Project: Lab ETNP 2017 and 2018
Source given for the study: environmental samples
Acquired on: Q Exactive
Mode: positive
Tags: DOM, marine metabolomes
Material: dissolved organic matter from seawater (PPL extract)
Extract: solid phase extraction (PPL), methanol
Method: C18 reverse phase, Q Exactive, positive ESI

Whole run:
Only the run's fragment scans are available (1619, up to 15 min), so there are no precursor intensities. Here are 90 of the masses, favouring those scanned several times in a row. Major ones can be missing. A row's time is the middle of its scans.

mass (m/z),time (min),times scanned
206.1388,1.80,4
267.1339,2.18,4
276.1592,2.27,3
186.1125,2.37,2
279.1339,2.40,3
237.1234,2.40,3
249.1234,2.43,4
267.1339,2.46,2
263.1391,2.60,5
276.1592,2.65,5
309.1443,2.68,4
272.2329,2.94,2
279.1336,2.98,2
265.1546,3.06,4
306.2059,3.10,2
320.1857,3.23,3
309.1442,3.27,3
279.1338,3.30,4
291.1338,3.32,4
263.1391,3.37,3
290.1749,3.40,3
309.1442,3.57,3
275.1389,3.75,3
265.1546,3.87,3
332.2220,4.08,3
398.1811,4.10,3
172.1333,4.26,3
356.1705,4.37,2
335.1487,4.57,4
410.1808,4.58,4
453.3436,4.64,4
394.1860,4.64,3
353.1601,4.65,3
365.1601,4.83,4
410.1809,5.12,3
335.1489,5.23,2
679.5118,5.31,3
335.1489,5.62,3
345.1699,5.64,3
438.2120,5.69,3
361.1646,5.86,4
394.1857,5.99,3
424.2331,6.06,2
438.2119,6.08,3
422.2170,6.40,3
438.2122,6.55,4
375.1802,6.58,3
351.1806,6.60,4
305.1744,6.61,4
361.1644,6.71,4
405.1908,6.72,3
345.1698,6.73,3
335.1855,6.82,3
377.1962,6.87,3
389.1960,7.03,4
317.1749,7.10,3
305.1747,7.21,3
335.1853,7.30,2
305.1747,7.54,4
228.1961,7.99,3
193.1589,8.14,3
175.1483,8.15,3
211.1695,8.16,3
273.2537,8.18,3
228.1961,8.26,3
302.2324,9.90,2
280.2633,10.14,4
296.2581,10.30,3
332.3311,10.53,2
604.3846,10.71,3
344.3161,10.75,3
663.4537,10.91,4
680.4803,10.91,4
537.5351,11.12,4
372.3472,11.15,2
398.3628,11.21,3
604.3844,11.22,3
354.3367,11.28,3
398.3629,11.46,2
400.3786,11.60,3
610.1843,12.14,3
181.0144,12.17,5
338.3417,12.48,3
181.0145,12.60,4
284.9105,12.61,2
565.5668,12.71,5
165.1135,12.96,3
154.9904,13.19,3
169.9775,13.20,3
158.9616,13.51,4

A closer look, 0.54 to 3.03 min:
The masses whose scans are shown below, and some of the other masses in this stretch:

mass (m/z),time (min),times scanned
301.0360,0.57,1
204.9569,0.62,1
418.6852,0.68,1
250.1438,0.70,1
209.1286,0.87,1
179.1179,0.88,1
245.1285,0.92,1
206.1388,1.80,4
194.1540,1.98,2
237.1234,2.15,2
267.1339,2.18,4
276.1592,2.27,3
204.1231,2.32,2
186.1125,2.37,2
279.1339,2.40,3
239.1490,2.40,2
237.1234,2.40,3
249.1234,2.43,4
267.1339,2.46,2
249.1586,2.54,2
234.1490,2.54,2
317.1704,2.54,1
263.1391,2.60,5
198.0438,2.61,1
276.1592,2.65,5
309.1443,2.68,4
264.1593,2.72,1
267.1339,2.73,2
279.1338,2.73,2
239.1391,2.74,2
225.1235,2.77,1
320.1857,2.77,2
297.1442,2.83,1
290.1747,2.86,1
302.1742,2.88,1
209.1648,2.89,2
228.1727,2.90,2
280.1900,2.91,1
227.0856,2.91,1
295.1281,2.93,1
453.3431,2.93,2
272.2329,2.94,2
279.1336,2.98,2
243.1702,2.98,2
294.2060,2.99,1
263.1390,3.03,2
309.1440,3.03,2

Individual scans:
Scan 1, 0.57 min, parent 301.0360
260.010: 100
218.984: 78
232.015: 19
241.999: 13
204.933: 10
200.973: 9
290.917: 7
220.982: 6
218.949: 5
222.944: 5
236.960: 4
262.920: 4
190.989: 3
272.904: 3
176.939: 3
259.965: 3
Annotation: Reads as inorganic or metal-containing ion. Estimated probability 0.80.

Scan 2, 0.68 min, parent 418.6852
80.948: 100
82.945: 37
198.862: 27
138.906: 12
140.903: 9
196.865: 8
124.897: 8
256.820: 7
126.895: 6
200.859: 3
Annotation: Reads as inorganic or metal-containing ion. Estimated probability 0.80.

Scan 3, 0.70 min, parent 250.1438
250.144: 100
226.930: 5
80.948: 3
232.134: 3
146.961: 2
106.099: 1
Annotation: Best ion formula, uncertain: C14H20NO3+.

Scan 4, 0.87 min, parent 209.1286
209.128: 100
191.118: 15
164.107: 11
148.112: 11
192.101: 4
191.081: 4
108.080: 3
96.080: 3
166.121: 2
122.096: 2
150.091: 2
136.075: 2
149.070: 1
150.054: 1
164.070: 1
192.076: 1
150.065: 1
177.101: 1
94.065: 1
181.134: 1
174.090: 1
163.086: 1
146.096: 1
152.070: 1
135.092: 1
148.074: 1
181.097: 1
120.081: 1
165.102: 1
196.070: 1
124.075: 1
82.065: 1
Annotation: The ion is C11H17N2O2+. Estimated probability 0.96.
Peak formulas, by exact mass:
  209.128 C11H17N2O2+ precursor
  192.101 C11H14NO2+ (loss of NH3)
  191.118 C11H15N2O+ (loss of H2O)
  181.134 C10H17N2O+ (loss of CO)
  181.097 C9H13N2O2+ (loss of C2H4)
  165.102 C9H13N2O+ (loss of C2H4O)
  164.107 C10H14NO+ (loss of CH3NO)
  164.070 C9H10NO2+ (loss of C2H7N)
  163.086 C9H11N2O+ (loss of C2H6O)
  152.070 C8H10NO2+ (loss of C3H7N)
  150.091 C9H12NO+ (loss of C2H5NO)
  150.054 C8H8NO2+ (loss of C3H9N)
  149.070 C8H9N2O+ (loss of C3H8O)
  148.112 C10H14N+ (loss of CH3NO2)
  146.096 C10H12N+ (loss of CH5NO2)
  136.075 C8H10NO+ (loss of C3H7NO)
  135.092 C8H11N2+ (loss of C3H6O2)
  124.075 C7H10NO+ (loss of C4H7NO)
  122.096 C8H12N+ (loss of C3H5NO2)
  120.081 C8H10N+ (loss of C3H7NO2)
  108.080 C7H10N+ (loss of C4H7NO2)
  96.080 C6H10N+ (loss of C5H7NO2)
  94.065 C6H8N+ (loss of C5H9NO2)
  82.065 C5H8N+ (loss of C6H9NO2)

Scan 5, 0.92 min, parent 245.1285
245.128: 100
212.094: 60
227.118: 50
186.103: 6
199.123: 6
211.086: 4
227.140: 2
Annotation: Likely formula C14H16N2O2 ([M+H]+, ion C14H17N2O2+). Estimated probability 0.85.
Peak formulas, by exact mass:
  245.128 C14H17N2O2+ precursor
  227.118 C14H15N2O+ (loss of H2O)
  212.094 C13H12N2O+•
  211.086 C13H11N2O+
  199.123 C13H15N2+ (loss of CH2O2)

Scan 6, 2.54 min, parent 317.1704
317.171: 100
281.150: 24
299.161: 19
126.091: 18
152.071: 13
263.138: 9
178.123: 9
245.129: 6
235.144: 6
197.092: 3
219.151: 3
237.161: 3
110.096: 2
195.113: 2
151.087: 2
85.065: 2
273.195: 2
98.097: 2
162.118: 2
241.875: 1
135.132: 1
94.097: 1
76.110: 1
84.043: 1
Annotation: Best ion formula, uncertain: C14H25N2O6+. Estimated probability 0.64.
Peak formulas, by exact mass:
  317.171 C14H25N2O6+ precursor
  299.161 C14H23N2O5+ (loss of H2O)
  281.150 C14H21N2O4+ (loss of 2 H2O)
  263.138 C14H19N2O3+ (loss of 3 H2O)
  245.129 C14H17N2O2+
  237.161 C13H21N2O2+ (loss of CH4O4)
  235.144 C13H19N2O2+
  197.092 C9H13N2O3+ (loss of C5H12O3)
  195.113 C10H15N2O2+ (loss of C4H10O4)
  178.123 C11H16NO+ (loss of C3H9NO5)
  152.071 C8H10NO2+ (loss of C6H15NO4)
  151.087 C8H11N2O+ (loss of C6H14O5)
  126.091 C7H12NO+ (loss of C7H13NO5)
  110.096 C7H12N+
  98.097 C6H12N+
  85.065 C5H9O+

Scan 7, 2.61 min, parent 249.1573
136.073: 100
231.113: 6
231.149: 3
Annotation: The ion is C12H22N2NaO2+. Estimated probability 0.97.
Peak formulas, by exact mass:
  136.073 C6H11NNaO+ (loss of C6H11NO)

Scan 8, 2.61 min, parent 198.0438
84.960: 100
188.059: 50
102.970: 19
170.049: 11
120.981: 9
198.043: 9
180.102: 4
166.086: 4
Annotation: Probably not a sample metabolite as such: calcium adduct ion, CaC7H12NO3+. Estimated probability 0.80.

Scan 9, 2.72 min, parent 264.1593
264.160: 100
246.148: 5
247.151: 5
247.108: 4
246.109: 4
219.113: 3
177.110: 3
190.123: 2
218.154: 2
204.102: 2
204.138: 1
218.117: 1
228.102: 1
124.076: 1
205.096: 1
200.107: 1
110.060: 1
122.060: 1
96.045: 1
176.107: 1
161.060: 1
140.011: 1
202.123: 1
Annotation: Likely formula C15H21NO3 ([M+H]+, ion C15H22NO3+).

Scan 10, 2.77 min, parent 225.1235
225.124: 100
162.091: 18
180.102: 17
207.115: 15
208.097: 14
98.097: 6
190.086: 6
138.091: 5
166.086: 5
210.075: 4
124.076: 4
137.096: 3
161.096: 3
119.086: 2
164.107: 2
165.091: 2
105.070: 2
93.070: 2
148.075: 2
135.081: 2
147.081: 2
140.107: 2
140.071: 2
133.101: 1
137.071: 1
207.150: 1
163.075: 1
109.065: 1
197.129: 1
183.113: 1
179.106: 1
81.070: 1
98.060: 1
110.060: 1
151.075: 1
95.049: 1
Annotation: Likely formula C11H16N2O3 ([M+H]+, ion C11H17N2O3+). Estimated probability 0.83.
Peak formulas, by exact mass:
  225.124 C11H17N2O3+ precursor
  208.097 C11H14NO3+ (loss of NH3)
  197.129 C10H17N2O2+ (loss of CO)
  190.086 C11H12NO2+ (loss of H2O + NH3)
  183.113 C9H15N2O2+ (loss of C2H2O)
  180.102 C10H14NO2+ (loss of CH3NO)
  166.086 C9H12NO2+ (loss of C2H5NO)
  165.091 C10H13O2+ (loss of CH4N2O)
  164.107 C10H14NO+ (loss of CH3NO2)
  163.075 C10H11O2+ (loss of CH6N2O)
  162.091 C10H12NO+ (loss of CH5NO2)
  151.075 C9H11O2+ (loss of C2H6N2O)
  148.075 C9H10NO+ (loss of C2H7NO2)
  147.081 C10H11O+ (loss of CH6N2O2)
  140.107 C8H14NO+ (loss of C3H3NO2)
  140.071 C7H10NO2+ (loss of C4H7NO)
  138.091 C8H12NO+ (loss of C3H5NO2)
  137.096 C9H13O+ (loss of C2H4N2O2)
  137.071 C7H9N2O+ (loss of C4H8O2)
  135.081 C9H11O+ (loss of C2H6N2O2)
  133.101 C10H13+ (loss of CH4N2O3)
  124.076 C7H10NO+ (loss of C4H7NO2)
  119.086 C9H11+ (loss of C2H6N2O3)
  110.060 C6H8NO+ (loss of C5H9NO2)
  109.065 C7H9O+ (loss of C4H8N2O2)
  105.070 C8H9+ (loss of C3H8N2O3)
  98.097 C6H12N+ (loss of C5H5NO3)
  98.060 C5H8NO+ (loss of C6H9NO2)
  95.049 C6H7O+ (loss of C5H10N2O2)
  93.070 C7H9+ (loss of C4H8N2O3)
  81.070 C6H9+ (loss of C5H8N2O3)

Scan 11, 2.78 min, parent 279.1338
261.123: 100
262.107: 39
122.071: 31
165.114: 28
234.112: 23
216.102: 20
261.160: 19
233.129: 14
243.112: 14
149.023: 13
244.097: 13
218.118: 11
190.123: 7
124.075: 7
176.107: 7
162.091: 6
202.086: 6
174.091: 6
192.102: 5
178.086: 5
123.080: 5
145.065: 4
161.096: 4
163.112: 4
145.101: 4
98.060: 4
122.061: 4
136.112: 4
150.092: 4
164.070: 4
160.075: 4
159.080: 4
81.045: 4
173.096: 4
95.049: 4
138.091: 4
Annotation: Mass differences fit NH3 to 262.107, H2O to 261.123, CH3NO to 234.112, CH2O2 to 233.129. Low-mass fragments fit 124.075 C7H10NO+, 122.071 C6H8N3+. No formula scored well. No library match.

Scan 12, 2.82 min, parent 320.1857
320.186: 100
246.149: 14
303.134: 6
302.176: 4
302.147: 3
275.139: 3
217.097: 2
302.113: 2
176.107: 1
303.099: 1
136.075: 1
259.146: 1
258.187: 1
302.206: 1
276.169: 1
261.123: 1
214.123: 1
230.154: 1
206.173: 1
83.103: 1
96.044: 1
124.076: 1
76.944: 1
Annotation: The ion is C18H26NO4+. This scan alone may not settle the call. Estimated probability 0.97.
Peak formulas, by exact mass:
  320.186 C18H26NO4+ precursor
  302.176 C18H24NO3+ (loss of H2O)
  246.149 C15H20NO2+ (loss of C3H6O2)
  230.154 C15H20NO+ (loss of C3H6O3)
  214.123 C14H16NO+ (loss of C4H10O3)
  176.107 C11H14NO+ (loss of C7H12O3)
  136.075 C8H10NO+ (loss of C10H16O3)
  124.076 C7H10NO+ (loss of C11H16O3)
  96.044 C5H6NO+

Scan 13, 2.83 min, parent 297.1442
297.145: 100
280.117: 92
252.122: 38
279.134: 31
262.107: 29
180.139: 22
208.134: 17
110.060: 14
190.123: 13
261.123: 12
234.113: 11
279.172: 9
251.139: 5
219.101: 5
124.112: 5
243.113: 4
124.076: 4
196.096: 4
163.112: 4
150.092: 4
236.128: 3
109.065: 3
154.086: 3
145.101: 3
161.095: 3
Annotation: The ion is C14H21N2O5+. Estimated probability 1.00.
Peak formulas, by exact mass:
  297.145 C14H21N2O5+ precursor
  279.134 C14H19N2O4+ (loss of H2O)
  262.107 C14H16NO4+ (loss of H2O + NH3)
  261.123 C14H17N2O3+ (loss of 2 H2O)
  251.139 C13H19N2O3+ (loss of CH2O2)
  243.113 C14H15N2O2+ (loss of 3 H2O)
  234.113 C13H16NO3+ (loss of CH5NO2)
  219.101 C13H15O3+ (loss of CH6N2O2)
  208.134 C12H18NO2+ (loss of C2H3NO3)
  196.096 C10H14NO3+ (loss of C4H7NO2)
  190.123 C12H16NO+ (loss of C2H5NO4)
  180.139 C11H18NO+ (loss of C3H3NO4)
  163.112 C11H15O+ (loss of C3H6N2O4)
  124.112 C8H14N+ (loss of C6H7NO5)
  124.076 C7H10NO+ (loss of C7H11NO4)
  110.060 C6H8NO+ (loss of C8H13NO4)

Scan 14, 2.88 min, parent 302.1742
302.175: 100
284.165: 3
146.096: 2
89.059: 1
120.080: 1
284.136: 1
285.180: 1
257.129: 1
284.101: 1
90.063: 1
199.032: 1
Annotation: Tentative formulas, best first: C18H24NO3+ 0.88. Top candidate: [M+H]+ of C18H23NO3. Under C18H24NO3+: assigned ions: 284.165 C18H22NO2+, 146.096 C10H12N+, 120.080 C8H10N+. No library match.

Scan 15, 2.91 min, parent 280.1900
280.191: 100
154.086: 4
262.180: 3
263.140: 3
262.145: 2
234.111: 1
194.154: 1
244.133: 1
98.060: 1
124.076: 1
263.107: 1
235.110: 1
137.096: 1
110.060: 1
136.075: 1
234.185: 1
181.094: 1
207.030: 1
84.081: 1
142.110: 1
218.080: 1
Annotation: Mass differences fit H2O to 262.180, CH2O2 to 234.185. Low-mass fragments fit 154.086 C8H12NO2+, 137.096 C9H13O+, 124.076 C7H10NO+, 110.060 C6H8NO+, 98.060 C5H8NO+, 84.081 C5H10N+. No formula scored well. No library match.

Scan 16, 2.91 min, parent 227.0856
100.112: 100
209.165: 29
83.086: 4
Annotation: Low-mass fragments fit 100.112 C6H14N+. Tentative formulas, best first: C10H15N2O2S+ 0.10. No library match.

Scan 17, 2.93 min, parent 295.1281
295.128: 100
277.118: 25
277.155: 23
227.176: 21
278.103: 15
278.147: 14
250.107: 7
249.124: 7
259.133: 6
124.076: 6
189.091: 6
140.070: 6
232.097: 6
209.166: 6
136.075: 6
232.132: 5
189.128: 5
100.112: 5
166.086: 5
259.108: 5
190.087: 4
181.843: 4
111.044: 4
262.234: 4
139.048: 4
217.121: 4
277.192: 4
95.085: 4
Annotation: Best ion formula, uncertain: C14H19N2O5+. This scan alone may not settle the call. Estimated probability 0.82.
Peak formulas, by exact mass:
  295.128 C14H19N2O5+ precursor
  278.103 C14H16NO5+ (loss of NH3)
  277.118 C14H17N2O4+ (loss of H2O)
  259.108 C14H15N2O3+ (loss of 2 H2O)
  250.107 C13H16NO4+ (loss of CH3NO)
  249.124 C13H17N2O3+ (loss of CH2O2)
  232.097 C13H14NO3+ (loss of CH5NO2)
  190.087 C11H12NO2+ (loss of C3H7NO3)
  189.128 C13H17O+ (loss of CH2N2O4)
  189.091 C12H13O2+ (loss of C2H6N2O3)
  166.086 C9H12NO2+ (loss of C5H7NO3)
  140.070 C7H10NO2+ (loss of C7H9NO3)
  136.075 C8H10NO+ (loss of C6H9NO4)
  124.076 C7H10NO+ (loss of C7H9NO4)
  111.044 C6H7O2+ (loss of C8H12N2O3)
  100.112 C6H14N+ (loss of C8H5NO5)
  95.085 C7H11+

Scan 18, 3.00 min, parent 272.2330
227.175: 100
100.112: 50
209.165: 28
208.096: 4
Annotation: Mass differences fit C2H7N to 227.175. Tentative formulas, best first: C14H30N3O2+ 0.68. Top candidate: [M+H]+ of C14H29N3O2. Under C14H30N3O2+: assigned product ions: 227.175 C12H23N2O2+, 209.165 C12H21N2O+, 100.112 C6H14N+. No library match.

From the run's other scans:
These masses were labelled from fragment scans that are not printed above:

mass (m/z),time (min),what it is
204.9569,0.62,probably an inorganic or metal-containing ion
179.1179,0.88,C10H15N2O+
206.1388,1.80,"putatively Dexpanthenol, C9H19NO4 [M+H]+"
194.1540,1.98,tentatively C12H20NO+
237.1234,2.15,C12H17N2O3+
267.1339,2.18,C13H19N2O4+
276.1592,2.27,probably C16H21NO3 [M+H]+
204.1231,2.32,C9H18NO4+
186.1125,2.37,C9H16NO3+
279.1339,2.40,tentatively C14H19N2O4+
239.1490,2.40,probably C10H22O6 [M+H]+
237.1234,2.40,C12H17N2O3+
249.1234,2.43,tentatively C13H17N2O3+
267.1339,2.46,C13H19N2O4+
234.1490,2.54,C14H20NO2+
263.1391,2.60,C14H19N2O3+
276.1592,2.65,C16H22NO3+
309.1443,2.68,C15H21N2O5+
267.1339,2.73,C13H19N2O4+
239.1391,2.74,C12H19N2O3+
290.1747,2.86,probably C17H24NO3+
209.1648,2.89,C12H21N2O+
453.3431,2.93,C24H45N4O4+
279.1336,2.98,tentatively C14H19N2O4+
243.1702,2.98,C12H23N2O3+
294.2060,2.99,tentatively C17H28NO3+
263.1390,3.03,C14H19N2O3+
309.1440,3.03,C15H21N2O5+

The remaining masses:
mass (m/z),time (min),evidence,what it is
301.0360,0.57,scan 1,probably an inorganic or metal-containing ion
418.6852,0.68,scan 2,probably an inorganic or metal-containing ion
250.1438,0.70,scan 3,tentatively C14H20NO3+
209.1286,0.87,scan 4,C11H17N2O2+
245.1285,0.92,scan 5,probably C14H16N2O2 [M+H]+
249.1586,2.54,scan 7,C12H22N2NaO2+
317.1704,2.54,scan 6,tentatively C14H25N2O6+
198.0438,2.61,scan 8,probably a calcium adduct ion
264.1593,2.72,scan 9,probably C15H21NO3 [M+H]+
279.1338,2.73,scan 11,unknown
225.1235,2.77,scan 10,probably C11H16N2O3 [M+H]+
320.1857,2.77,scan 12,probably C18H26NO4+
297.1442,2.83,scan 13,C14H21N2O5+
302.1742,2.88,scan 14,unknown
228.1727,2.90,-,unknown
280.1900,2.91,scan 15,unknown
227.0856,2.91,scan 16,unknown
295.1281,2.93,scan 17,tentatively C14H19N2O5+
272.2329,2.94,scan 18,unknown